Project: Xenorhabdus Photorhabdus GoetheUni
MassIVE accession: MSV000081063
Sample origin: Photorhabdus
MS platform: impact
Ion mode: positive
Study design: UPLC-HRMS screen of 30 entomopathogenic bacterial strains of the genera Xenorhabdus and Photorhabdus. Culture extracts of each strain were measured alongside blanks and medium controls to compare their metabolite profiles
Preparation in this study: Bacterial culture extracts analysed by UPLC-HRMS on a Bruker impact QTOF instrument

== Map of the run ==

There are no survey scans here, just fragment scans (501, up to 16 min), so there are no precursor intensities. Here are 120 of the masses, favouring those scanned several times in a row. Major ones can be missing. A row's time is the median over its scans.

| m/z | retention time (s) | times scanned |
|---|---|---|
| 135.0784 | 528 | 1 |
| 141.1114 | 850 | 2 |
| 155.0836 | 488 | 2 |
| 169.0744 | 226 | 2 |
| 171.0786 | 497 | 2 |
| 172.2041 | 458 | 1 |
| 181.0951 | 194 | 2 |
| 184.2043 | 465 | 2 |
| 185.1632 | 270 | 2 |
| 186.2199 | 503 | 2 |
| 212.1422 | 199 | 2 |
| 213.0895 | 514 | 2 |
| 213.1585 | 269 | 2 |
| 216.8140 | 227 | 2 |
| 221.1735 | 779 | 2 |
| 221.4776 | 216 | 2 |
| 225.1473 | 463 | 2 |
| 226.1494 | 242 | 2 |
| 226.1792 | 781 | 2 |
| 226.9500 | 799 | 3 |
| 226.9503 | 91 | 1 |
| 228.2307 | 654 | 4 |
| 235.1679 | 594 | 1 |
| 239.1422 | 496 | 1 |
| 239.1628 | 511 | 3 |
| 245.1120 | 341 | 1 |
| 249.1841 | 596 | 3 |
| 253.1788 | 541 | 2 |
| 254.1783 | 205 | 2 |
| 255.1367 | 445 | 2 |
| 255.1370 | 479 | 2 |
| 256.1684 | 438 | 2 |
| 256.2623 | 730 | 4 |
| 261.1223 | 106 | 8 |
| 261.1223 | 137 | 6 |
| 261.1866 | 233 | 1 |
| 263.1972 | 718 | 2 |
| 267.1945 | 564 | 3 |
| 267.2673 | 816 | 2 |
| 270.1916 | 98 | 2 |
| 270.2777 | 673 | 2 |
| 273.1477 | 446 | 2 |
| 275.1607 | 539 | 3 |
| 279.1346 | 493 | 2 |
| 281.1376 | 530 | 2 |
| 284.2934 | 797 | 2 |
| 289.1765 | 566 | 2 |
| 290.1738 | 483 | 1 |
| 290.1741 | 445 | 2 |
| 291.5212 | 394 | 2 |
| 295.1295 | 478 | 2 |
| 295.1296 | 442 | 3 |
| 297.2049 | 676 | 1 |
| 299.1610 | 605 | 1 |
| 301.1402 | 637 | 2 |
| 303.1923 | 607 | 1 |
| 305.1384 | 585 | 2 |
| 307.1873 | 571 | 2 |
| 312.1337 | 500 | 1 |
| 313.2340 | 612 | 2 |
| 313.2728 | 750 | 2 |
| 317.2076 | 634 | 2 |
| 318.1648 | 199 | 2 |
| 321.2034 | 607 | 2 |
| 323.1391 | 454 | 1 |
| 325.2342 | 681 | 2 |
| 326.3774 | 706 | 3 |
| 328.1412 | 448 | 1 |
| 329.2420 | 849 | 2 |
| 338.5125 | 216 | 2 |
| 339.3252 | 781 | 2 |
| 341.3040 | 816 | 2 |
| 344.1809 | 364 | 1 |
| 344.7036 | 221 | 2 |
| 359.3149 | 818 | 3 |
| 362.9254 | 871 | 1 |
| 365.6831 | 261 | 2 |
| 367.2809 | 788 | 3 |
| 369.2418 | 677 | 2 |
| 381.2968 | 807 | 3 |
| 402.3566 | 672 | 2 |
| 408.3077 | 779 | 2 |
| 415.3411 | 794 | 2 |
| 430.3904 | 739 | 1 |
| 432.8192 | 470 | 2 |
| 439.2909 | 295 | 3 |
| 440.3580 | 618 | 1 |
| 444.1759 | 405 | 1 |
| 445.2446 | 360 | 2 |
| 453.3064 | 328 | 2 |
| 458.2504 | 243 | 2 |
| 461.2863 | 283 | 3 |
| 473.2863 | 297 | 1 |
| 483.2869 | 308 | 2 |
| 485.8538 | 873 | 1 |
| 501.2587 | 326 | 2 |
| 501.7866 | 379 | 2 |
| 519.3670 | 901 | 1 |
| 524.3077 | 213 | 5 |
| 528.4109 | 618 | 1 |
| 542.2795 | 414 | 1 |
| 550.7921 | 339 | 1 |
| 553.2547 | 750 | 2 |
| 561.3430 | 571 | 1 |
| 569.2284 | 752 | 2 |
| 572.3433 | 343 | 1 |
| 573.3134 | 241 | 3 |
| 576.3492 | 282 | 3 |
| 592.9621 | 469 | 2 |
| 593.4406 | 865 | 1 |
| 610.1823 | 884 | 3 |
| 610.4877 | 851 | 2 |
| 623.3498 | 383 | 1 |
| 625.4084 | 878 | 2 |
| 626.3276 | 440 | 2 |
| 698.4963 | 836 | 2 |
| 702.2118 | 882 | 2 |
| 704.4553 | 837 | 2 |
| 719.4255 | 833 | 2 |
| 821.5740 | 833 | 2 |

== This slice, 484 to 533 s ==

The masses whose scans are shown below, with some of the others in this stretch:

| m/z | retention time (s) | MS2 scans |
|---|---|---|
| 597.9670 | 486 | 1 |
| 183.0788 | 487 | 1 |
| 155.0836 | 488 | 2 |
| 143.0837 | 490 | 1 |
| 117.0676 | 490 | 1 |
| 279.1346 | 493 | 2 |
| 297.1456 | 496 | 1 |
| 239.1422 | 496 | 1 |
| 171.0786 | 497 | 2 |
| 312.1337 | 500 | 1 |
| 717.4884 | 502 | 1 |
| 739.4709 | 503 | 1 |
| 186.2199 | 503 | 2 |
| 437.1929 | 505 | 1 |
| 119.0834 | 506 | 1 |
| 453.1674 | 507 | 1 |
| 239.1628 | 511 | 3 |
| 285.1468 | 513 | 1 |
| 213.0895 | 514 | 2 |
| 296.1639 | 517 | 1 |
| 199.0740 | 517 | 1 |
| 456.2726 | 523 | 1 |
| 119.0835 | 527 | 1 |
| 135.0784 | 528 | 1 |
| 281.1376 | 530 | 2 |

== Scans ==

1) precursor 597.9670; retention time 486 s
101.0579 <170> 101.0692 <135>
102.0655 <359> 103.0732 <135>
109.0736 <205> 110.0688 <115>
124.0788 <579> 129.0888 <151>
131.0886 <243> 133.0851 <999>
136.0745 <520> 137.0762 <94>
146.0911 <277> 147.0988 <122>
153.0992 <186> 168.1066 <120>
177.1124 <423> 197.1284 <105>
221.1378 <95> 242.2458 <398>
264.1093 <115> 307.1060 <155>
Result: By mass alone: 101.0692 C4H9N2O+. No formula scored well. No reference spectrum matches.

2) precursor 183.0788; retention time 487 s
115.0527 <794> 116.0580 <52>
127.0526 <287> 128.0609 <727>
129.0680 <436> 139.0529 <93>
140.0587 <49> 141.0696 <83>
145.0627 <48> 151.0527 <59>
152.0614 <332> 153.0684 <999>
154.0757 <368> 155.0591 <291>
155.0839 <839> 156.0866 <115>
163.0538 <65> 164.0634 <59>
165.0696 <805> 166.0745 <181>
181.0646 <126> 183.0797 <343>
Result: Composition C13H11O+; not identified further.
Assigned peaks: 115.0527: C9H7+ (C4H4O lost); 127.0526: C10H7+ (C3H4O lost); 129.0680: C10H9+ (C3H2O lost); 139.0529: C11H7+ (C2H4O lost); 141.0696: C11H9+ (C2H2O lost); 145.0627: C10H9O+ (C3H2 lost); 151.0527: C12H7+ (CH4O lost); 153.0684: C12H9+ (CH2O lost); 155.0839: C12H11+ (CO lost); 165.0696: C13H9+ (H2O lost); 183.0797: precursor

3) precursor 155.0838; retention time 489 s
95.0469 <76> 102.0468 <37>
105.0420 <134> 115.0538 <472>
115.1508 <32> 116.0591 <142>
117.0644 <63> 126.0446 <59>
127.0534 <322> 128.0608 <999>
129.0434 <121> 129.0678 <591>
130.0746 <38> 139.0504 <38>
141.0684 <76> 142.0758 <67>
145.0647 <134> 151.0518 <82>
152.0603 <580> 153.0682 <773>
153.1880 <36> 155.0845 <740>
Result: Composition C12H11+; not identified further.
Assigned peaks: 115.0538: C9H7+ (C3H4 lost); 127.0534: C10H7+ (C2H4 lost); 129.0678: C10H9+ (C2H2 lost); 141.0684: C11H9+ (CH2 lost); 155.0845: precursor

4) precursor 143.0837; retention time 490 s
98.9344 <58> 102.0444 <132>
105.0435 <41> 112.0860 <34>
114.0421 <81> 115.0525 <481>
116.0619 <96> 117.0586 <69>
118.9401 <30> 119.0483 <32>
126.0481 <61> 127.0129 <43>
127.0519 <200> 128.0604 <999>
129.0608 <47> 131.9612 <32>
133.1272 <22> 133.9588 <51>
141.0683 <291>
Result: Precursor loses C2H4 to 115.0525. Formula candidates: C11H11+, score 0.81. If C11H11+: fragments: 127.0519 C10H7+, 115.0525 C9H7+. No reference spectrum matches.

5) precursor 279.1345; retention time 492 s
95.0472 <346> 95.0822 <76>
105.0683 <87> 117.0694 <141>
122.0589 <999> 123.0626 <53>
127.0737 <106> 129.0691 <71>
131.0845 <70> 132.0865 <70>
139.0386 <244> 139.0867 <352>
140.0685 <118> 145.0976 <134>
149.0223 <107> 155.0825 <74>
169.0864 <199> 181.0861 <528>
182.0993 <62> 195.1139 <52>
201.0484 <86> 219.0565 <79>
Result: By mass alone: 139.0867 C7H11N2O+, 129.0691 C10H9+. Formula candidates: C14H19N2O4+, score 0.13. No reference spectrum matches.

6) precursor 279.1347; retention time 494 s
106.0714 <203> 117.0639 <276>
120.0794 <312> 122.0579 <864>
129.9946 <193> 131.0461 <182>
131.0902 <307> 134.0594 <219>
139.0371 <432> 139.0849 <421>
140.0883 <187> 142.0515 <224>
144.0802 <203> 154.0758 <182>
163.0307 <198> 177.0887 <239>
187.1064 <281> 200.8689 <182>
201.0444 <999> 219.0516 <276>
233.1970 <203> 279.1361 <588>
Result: Formula candidates: C11H23N2O4S+, score 0.09. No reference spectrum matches.

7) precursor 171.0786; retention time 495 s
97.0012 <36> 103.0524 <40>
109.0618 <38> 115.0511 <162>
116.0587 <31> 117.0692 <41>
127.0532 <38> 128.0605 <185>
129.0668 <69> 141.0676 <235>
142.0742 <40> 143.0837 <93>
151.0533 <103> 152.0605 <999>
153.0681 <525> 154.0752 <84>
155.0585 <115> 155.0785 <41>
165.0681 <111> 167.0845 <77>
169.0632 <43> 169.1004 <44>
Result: Best ion formula, uncertain: C12H11O+. This spectrum alone may not be enough to confirm it.
Assigned peaks: 117.0692: C9H9+ (C3H2O lost); 141.0676: C11H9+ (CH2O lost); 143.0837: C11H11+ (CO lost); 153.0681: C12H9+ (H2O lost)

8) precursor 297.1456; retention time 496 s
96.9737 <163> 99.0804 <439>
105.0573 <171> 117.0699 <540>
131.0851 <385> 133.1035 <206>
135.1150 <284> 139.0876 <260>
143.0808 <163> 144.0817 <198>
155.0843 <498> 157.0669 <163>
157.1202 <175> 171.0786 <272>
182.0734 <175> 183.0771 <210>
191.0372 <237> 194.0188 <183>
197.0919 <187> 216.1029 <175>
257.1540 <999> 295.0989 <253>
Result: No formula scored well. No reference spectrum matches.

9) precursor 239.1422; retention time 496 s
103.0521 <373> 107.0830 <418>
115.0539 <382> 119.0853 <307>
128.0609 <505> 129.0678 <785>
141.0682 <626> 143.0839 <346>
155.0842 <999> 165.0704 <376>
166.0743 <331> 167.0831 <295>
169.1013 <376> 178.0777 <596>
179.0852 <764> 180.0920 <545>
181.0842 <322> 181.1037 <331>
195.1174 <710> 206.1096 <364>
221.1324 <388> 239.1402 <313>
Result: Best ion formula, uncertain: C17H19O+.
Assigned peaks: 103.0521: C8H7+; 107.0830: C8H11+; 115.0539: C9H7+; 119.0853: C9H11+; 129.0678: C10H9+; 141.0682: C11H9+ (C6H10O lost); 143.0839: C11H11+ (C6H8O lost); 155.0842: C12H11+ (C5H8O lost); 167.0831: C13H11+ (C4H8O lost); 169.1013: C13H13+ (C4H6O lost); 179.0852: C14H11+ (C3H8O lost); 221.1324: C17H17+ (H2O lost); 239.1402: precursor

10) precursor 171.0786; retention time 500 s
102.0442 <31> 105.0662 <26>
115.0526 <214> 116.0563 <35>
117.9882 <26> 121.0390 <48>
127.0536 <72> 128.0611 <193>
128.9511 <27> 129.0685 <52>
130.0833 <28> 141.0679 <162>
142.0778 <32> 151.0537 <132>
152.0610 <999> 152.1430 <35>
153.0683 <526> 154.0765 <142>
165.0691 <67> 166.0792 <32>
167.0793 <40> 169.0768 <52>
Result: Best ion formula, uncertain: C12H11O+. This spectrum alone may not be enough to confirm it.
Assigned peaks: 115.0526: C9H7+ (C3H4O lost); 127.0536: C10H7+ (C2H4O lost); 129.0685: C10H9+ (C2H2O lost); 141.0679: C11H9+ (CH2O lost); 153.0683: C12H9+ (H2O lost)

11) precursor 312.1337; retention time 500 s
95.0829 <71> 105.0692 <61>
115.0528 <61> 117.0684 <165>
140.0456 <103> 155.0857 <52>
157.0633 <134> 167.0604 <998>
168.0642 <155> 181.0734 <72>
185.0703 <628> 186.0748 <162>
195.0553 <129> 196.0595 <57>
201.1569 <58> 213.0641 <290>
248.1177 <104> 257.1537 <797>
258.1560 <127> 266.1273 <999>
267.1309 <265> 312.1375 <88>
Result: Tentatively CC(C)C(NC(=O)c1cc2c(cn1)[nH]c1ccccc12)C(=O)O (C17H17N3O3, [M+H]+).
Assigned peaks: 95.0829: C7H11+; 105.0692: C8H9+; 115.0528: C9H7+; 117.0684: C9H9+; 155.0857: C12H11+; 157.0633: C11H9O+; 167.0604: C11H7N2+; 181.0734: C12H9N2+; 185.0703: C11H9N2O+; 195.0553: C12H7N2O+; 213.0641: C12H9N2O2+ (C5H9NO lost); 248.1177: C16H14N3+ (CH2O2 + H2O lost); 266.1273: C16H16N3O+ (CH2O2 lost)
Possible structures for C17H17N3O3 [M+H]+ (probability): 0.53 CC(C)C(NC(=O)c1cc2c(cn1)[nH]c1ccccc12)C(=O)O; 0.05 CC(C)C(NC(=O)c1nccc2c1[nH]c1ccccc12)C(=O)O (in silico); 0.42 something else

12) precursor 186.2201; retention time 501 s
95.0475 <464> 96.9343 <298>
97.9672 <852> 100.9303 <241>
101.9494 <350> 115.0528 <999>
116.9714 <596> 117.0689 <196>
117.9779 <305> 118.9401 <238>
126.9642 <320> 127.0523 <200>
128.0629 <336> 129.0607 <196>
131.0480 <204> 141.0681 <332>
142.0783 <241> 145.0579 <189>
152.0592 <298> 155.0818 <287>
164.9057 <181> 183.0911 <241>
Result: Best ion formula, uncertain: C12H28N+. A better scan would help confirm this. Some main peaks are unassigned, so the spectrum may be mixed.

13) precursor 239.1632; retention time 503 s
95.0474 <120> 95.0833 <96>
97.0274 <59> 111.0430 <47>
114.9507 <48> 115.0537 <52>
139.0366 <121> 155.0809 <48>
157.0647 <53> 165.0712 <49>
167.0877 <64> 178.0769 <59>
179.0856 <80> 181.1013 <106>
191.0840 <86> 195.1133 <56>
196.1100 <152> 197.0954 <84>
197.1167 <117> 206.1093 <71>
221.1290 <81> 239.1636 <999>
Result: Composition C14H23O3+; not identified further. A better scan would help confirm this.

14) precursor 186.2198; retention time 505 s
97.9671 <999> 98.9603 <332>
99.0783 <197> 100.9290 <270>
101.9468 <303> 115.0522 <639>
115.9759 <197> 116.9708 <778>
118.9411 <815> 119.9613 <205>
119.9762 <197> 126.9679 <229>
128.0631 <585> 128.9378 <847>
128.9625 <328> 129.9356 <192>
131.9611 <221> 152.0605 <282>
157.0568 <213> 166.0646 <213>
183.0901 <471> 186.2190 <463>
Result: Best ion formula, uncertain: C12H28N+. A better scan would help confirm this. Some main peaks are unassigned, so the spectrum may be mixed.

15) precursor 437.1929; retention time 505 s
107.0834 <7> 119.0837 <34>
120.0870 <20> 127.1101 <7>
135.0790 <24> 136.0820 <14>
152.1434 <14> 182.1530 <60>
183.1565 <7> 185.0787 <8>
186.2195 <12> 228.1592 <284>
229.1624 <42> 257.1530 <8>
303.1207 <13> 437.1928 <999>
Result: Best ion formula, uncertain: C24H30NaO6+. Another ion of the same compound would help confirm this.

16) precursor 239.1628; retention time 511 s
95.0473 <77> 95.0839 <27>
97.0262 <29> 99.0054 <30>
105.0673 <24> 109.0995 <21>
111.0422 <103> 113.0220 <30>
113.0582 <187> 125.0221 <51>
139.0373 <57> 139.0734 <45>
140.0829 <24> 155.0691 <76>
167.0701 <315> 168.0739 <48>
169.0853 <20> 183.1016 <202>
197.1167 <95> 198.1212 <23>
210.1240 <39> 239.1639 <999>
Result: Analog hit: Photopyrone A | CCCCCCc1c(O)cc(CC(C)C)oc1=O | [M+H]+ | delta -14.0157 | -CH2. That gives C14H22O3 ([M+H]+). Reads as one CH2 fewer (demethylated form or lower homolog). The formula is firmer than the structure.
Assigned peaks: 95.0473: C6H7O+; 95.0839: C7H11+; 97.0262: C5H5O2+; 99.0054: C4H3O3+; 105.0673: C8H9+; 109.0995: C8H13+; 111.0422: C6H7O2+; 113.0220: C5H5O3+; 113.0582: C6H9O2+; 125.0221: C6H5O3+; 139.0373: C7H7O3+; 139.0734: C8H11O2+; 155.0691: C8H11O3+ (C6H12 lost); 167.0701: C9H11O3+ (C5H12 lost); 169.0853: C9H13O3+ (C5H10 lost); 183.1016: C10H15O3+ (C4H8 lost); 197.1167: C11H17O3+ (C3H6 lost); 239.1639: precursor

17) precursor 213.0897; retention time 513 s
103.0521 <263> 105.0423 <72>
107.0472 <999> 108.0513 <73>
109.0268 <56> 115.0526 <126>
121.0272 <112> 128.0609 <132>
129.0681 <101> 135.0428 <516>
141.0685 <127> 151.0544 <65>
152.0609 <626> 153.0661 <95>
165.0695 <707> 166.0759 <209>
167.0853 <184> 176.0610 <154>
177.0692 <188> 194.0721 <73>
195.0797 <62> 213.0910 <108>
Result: Composition C14H13O2+; not identified further.
Assigned peaks: 103.0521: C8H7+; 107.0472: C7H7O+; 109.0268: C6H5O2+; 115.0526: C9H7+ (C5H6O2 lost); 121.0272: C7H5O2+ (C7H8 lost); 129.0681: C10H9+ (C4H4O2 lost); 135.0428: C8H7O2+ (C6H6 lost); 141.0685: C11H9+ (C3H4O2 lost); 151.0544: C12H7+ (C2H6O2 lost); 165.0695: C13H9+ (CH4O2 lost); 167.0853: C13H11+ (CH2O2 lost); 177.0692: C14H9+ (2 H2O lost); 195.0797: C14H11O+ (H2O lost); 213.0910: precursor

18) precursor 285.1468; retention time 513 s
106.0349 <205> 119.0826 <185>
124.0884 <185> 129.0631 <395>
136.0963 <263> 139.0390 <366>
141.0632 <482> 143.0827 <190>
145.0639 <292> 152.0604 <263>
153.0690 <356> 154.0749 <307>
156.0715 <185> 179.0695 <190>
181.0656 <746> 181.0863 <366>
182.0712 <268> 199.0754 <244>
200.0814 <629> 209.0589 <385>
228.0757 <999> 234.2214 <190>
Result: Best ion formula, uncertain: C18H21O3+.
Assigned peaks: 119.0826: C9H11+; 139.0390: C7H7O3+; 143.0827: C11H11+; 145.0639: C10H9O+; 153.0690: C12H9+; 179.0695: C10H11O3+; 181.0863: C10H13O3+; 199.0754: C13H11O2+ (C5H10O lost)

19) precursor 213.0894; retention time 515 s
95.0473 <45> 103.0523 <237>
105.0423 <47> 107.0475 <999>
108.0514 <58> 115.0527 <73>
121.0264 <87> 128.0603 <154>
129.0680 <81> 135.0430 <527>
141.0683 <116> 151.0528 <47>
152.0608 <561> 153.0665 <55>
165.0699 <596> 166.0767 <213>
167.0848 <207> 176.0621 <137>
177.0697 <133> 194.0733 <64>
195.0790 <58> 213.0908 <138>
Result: Composition C14H13O2+; not identified further.
Assigned peaks: 95.0473: C6H7O+; 103.0523: C8H7+; 107.0475: C7H7O+; 115.0527: C9H7+ (C5H6O2 lost); 121.0264: C7H5O2+ (C7H8 lost); 129.0680: C10H9+ (C4H4O2 lost); 135.0430: C8H7O2+ (C6H6 lost); 141.0683: C11H9+ (C3H4O2 lost); 151.0528: C12H7+ (C2H6O2 lost); 165.0699: C13H9+ (CH4O2 lost); 167.0848: C13H11+ (CH2O2 lost); 177.0697: C14H9+ (2 H2O lost); 195.0790: C14H11O+ (H2O lost); 213.0908: precursor

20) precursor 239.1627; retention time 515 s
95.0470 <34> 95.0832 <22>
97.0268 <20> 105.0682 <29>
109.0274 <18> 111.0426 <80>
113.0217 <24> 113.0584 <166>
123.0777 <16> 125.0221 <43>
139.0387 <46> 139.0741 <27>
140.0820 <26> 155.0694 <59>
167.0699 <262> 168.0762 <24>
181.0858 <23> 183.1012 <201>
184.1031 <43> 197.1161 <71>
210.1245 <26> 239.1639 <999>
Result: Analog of Photopyrone A (CCCCCCc1c(O)cc(CC(C)C)oc1=O); mass difference -14.0157, -CH2. So [M+H]+ of C14H22O3. The scaffold is a hypothesis.
Assigned peaks: 95.0470: C6H7O+; 95.0832: C7H11+; 97.0268: C5H5O2+; 105.0682: C8H9+; 109.0274: C6H5O2+; 111.0426: C6H7O2+; 113.0217: C5H5O3+; 113.0584: C6H9O2+; 125.0221: C6H5O3+; 139.0387: C7H7O3+; 139.0741: C8H11O2+; 155.0694: C8H11O3+ (C6H12 lost); 167.0699: C9H11O3+ (C5H12 lost); 181.0858: C10H13O3+ (C4H10 lost); 183.1012: C10H15O3+ (C4H8 lost); 197.1161: C11H17O3+ (C3H6 lost); 239.1639: precursor

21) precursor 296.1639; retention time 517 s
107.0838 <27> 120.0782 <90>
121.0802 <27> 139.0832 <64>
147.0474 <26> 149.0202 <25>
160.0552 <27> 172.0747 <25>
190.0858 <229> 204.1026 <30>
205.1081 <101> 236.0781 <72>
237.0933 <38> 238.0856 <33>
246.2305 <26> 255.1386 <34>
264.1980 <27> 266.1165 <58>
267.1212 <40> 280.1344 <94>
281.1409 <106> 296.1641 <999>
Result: Best ion formula, uncertain: C19H22NO2+.
Assigned peaks: 107.0838: C8H11+; 120.0782: C8H10N+; 172.0747: C11H10NO+; 190.0858: C11H12NO2+; 238.0856: C15H12NO2+ (C4H10 lost); 266.1165: C17H16NO2+ (C2H6 lost); 296.1641: precursor
Possible structures for C19H21NO2 [M+H]+ (probability): 0.14 6,7-dimethoxy-1-(2-phenylethyl)-3,4-dihydroisoquinoline, COc1cc2c(cc1OC)C(CCc1ccccc1)=NCC2; 0.86 something else

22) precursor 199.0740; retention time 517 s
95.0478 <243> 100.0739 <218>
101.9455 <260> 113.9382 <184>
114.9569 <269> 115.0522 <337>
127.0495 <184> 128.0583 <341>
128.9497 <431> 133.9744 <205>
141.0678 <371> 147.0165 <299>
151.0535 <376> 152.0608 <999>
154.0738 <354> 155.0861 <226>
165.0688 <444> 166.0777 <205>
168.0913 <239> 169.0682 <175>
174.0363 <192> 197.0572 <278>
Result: Best ion formula, uncertain: C13H11O2+. Some main peaks are unassigned, so the spectrum may be mixed.

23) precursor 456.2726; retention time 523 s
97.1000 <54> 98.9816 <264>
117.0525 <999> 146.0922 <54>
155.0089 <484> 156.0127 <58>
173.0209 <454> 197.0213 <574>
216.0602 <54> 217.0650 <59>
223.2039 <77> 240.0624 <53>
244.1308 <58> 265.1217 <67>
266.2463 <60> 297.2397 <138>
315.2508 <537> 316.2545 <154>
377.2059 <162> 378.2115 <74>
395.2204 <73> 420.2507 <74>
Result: Composition C20H43NO8P+; not identified further. Class: Glycerophospholipids.
Assigned peaks: 97.1000: C7H13+; 98.9816: H4O4P+; 117.0525: C5H9O3+; 155.0089: C3H8O5P+; 216.0602: C5H15NO6P+; 223.2039: C15H27O+; 266.2463: C17H32NO+; 297.2397: C18H33O3+; 315.2508: C18H35O4+; 377.2059: C18H34O6P+; 420.2507: C20H39NO6P+ (2 H2O lost)

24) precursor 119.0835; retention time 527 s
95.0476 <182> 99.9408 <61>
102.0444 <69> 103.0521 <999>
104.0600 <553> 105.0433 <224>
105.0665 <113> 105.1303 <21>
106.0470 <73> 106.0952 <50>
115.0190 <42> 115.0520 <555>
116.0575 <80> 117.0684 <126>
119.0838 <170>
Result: Best ion formula, uncertain: C9H11+.
Assigned peaks: 103.0521: C8H7+ (CH4 lost); 119.0838: precursor

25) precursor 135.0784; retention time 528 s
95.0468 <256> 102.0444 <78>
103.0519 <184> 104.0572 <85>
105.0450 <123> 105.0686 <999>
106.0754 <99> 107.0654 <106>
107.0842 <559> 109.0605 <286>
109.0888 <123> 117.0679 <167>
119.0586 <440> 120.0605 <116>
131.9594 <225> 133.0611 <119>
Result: Best ion formula, uncertain: C9H11O+.
Assigned peaks: 95.0468: C6H7O+ (C3H4 lost); 103.0519: C8H7+ (CH4O lost); 105.0686: C8H9+ (CH2O lost); 107.0842: C8H11+ (CO lost); 117.0679: C9H9+ (H2O lost)

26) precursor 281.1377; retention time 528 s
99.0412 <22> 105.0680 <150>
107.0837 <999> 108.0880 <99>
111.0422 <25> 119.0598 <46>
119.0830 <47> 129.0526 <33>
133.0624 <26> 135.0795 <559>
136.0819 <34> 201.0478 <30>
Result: Composition C15H21O5+; not identified further.
Assigned peaks: 105.0680: C8H9+; 107.0837: C8H11+; 119.0830: C9H11+; 135.0795: C9H11O+
Possible structures (probability): 0.06 C=CC1=CC=C(C2OCC3OC(O)CC(O)C3O2)CC1 as [M+H]+; 0.04 Cc1ccc(C2OC(CO)C(O)C(C(O)CO)O2)cc1C as [M+H-H2O]+; 0.90 something else

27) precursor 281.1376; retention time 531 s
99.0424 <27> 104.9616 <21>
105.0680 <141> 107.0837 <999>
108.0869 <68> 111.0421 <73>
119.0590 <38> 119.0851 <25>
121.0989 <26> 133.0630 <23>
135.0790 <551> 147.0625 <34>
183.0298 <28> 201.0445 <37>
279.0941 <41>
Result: Composition C15H21O5+; not identified further.
Assigned peaks: 105.0680: C8H9+; 107.0837: C8H11+; 111.0421: C6H7O2+; 135.0790: C9H11O+
Possible structures (probability): 0.06 C=CC1=CC=C(C2OCC3OC(O)CC(O)C3O2)CC1 as [M+H]+; 0.04 Cc1ccc(C2OC(CO)C(O)C(C(O)CO)O2)cc1C as [M+H-H2O]+; 0.90 something else

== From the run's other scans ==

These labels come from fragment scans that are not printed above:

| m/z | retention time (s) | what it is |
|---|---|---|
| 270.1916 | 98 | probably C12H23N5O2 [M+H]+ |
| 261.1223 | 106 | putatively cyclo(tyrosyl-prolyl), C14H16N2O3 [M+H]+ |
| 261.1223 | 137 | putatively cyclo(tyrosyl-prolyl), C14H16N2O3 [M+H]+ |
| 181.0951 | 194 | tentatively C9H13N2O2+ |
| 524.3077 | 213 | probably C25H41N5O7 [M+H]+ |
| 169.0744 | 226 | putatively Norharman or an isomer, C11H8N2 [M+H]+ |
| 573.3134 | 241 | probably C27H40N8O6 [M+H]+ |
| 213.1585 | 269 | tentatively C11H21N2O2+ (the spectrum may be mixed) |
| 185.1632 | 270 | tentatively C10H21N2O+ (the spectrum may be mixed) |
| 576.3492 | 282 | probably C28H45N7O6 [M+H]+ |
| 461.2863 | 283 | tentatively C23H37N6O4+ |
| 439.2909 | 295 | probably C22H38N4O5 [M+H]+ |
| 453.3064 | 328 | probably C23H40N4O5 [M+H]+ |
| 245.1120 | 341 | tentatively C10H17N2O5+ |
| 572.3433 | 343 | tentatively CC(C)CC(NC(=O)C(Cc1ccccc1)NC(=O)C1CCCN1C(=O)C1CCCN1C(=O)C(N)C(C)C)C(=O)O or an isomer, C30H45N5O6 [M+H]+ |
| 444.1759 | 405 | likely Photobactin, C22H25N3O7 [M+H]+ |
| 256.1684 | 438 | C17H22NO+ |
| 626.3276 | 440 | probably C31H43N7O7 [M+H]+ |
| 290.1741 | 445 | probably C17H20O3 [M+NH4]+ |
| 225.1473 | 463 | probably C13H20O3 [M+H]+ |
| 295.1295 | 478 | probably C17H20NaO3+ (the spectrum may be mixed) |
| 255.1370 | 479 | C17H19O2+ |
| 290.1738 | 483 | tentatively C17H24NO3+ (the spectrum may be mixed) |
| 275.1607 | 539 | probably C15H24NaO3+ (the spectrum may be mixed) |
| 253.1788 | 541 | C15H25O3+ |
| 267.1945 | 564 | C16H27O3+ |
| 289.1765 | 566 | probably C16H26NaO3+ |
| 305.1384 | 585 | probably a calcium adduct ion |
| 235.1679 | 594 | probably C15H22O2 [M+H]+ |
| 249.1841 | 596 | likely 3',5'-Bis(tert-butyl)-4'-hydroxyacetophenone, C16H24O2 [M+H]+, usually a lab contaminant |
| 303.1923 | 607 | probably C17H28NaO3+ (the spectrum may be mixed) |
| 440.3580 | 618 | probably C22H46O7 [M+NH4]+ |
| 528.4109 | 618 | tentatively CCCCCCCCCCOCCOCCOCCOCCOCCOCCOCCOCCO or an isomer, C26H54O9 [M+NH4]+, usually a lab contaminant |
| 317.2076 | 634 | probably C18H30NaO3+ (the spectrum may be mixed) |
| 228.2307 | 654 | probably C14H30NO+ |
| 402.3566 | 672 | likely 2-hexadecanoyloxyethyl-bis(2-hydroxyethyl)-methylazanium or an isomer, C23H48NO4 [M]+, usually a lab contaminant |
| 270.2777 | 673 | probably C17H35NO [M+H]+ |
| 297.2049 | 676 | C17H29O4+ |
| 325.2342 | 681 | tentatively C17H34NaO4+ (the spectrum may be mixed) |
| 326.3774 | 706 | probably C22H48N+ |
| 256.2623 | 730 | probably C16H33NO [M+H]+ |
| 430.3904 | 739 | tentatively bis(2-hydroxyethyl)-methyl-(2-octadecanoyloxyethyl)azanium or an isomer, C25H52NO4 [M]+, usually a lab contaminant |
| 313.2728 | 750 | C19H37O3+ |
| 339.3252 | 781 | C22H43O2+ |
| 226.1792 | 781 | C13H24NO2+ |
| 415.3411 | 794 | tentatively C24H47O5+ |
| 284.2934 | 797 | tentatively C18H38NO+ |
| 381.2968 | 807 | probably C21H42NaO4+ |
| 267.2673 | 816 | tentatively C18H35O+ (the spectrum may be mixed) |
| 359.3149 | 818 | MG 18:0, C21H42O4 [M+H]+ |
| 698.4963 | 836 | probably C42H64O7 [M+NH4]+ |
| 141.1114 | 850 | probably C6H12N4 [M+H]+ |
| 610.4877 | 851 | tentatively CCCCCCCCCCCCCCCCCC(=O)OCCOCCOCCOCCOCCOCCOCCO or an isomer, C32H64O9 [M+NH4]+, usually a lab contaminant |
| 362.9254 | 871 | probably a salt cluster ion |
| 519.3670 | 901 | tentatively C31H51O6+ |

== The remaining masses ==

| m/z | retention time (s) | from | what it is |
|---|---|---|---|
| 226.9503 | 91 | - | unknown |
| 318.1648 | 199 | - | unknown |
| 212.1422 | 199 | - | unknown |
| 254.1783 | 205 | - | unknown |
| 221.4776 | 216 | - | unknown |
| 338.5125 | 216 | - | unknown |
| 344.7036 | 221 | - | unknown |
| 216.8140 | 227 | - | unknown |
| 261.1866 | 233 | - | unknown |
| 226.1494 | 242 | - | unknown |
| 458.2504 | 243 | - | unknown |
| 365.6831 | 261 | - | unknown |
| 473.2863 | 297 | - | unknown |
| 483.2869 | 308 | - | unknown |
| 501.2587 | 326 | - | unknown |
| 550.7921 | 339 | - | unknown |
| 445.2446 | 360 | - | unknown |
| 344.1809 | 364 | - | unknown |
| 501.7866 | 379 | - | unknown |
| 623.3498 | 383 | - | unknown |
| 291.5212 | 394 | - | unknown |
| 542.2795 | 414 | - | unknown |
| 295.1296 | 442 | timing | probably [M+Na]+ of the molecule that gives 290.1741 (C17H20O3) |
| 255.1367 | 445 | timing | probably [M+H-H2O]+ of the molecule that gives 290.1741 (C17H20O3) |
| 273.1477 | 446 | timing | probably [M+H]+ of the molecule that gives 290.1741 (C17H20O3) |
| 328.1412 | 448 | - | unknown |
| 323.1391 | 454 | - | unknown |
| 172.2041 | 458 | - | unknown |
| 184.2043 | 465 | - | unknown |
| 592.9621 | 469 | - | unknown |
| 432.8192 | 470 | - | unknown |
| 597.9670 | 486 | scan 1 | unknown |
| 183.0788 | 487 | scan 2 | C13H11O+ |
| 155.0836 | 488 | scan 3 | C12H11+ |
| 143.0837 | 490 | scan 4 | unknown |
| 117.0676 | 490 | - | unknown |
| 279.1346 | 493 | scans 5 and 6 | unknown |
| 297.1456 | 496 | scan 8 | unknown |
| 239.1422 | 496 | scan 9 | tentatively C17H19O+ |
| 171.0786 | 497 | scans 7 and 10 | tentatively C12H11O+ |
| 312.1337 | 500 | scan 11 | tentatively CC(C)C(NC(=O)c1cc2c(cn1)[nH]c1ccccc12)C(=O)O, C17H17N3O3 [M+H]+ |
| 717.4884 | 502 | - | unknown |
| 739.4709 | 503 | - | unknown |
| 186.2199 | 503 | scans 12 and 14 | tentatively C12H28N+ (the spectrum may be mixed) |
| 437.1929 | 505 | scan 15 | tentatively C24H30NaO6+ |
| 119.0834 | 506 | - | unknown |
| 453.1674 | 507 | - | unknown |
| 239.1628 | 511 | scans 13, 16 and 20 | probably C14H22O3 [M+H]+ |
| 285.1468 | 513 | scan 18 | tentatively C18H21O3+ |
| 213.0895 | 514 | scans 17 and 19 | C14H13O2+ |
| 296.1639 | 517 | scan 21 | tentatively C19H22NO2+ |
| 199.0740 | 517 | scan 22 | tentatively C13H11O2+ (the spectrum may be mixed) |
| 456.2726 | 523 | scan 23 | C20H43NO8P+ |
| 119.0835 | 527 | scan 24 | tentatively C9H11+ |
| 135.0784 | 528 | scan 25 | tentatively C9H11O+ |
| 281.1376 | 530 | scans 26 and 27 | C15H21O5+ |
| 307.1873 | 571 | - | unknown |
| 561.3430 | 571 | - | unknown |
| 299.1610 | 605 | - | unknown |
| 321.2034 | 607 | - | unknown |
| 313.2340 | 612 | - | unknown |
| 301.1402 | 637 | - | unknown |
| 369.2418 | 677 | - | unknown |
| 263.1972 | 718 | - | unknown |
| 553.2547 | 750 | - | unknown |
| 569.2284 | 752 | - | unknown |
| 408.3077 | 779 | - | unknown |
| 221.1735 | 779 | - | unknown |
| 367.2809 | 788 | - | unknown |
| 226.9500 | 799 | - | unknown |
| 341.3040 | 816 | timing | probably [M+H-H2O]+ of the molecule that gives 359.3149 (MG 18:0) |
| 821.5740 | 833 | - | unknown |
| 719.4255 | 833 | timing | probably [M+K]+ of the molecule that gives 698.4963 (C42H64O7) |
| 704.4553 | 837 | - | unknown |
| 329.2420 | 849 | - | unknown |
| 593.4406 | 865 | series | likely a PEG-type polymer or detergent, in a series 44.026 Da apart in neutral mass |
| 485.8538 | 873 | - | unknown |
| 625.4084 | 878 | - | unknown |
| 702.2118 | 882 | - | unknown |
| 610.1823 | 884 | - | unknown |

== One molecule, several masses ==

- At 445 s, 4 masses probably come from one molecule, C17H20O3: 290.1741 [M+NH4]+, 273.1477 [M+H]+, 295.1296 [M+Na]+ and 255.1367 [M+H-H2O]+.
- At 818 s, 2 masses probably come from one molecule, MG 18:0 (C21H42O4): 359.3149 [M+H]+ and 341.3040 [M+H-H2O]+.
- At 836 s, 2 masses probably come from one molecule, C42H64O7: 698.4963 [M+NH4]+ and 719.4255 [M+K]+.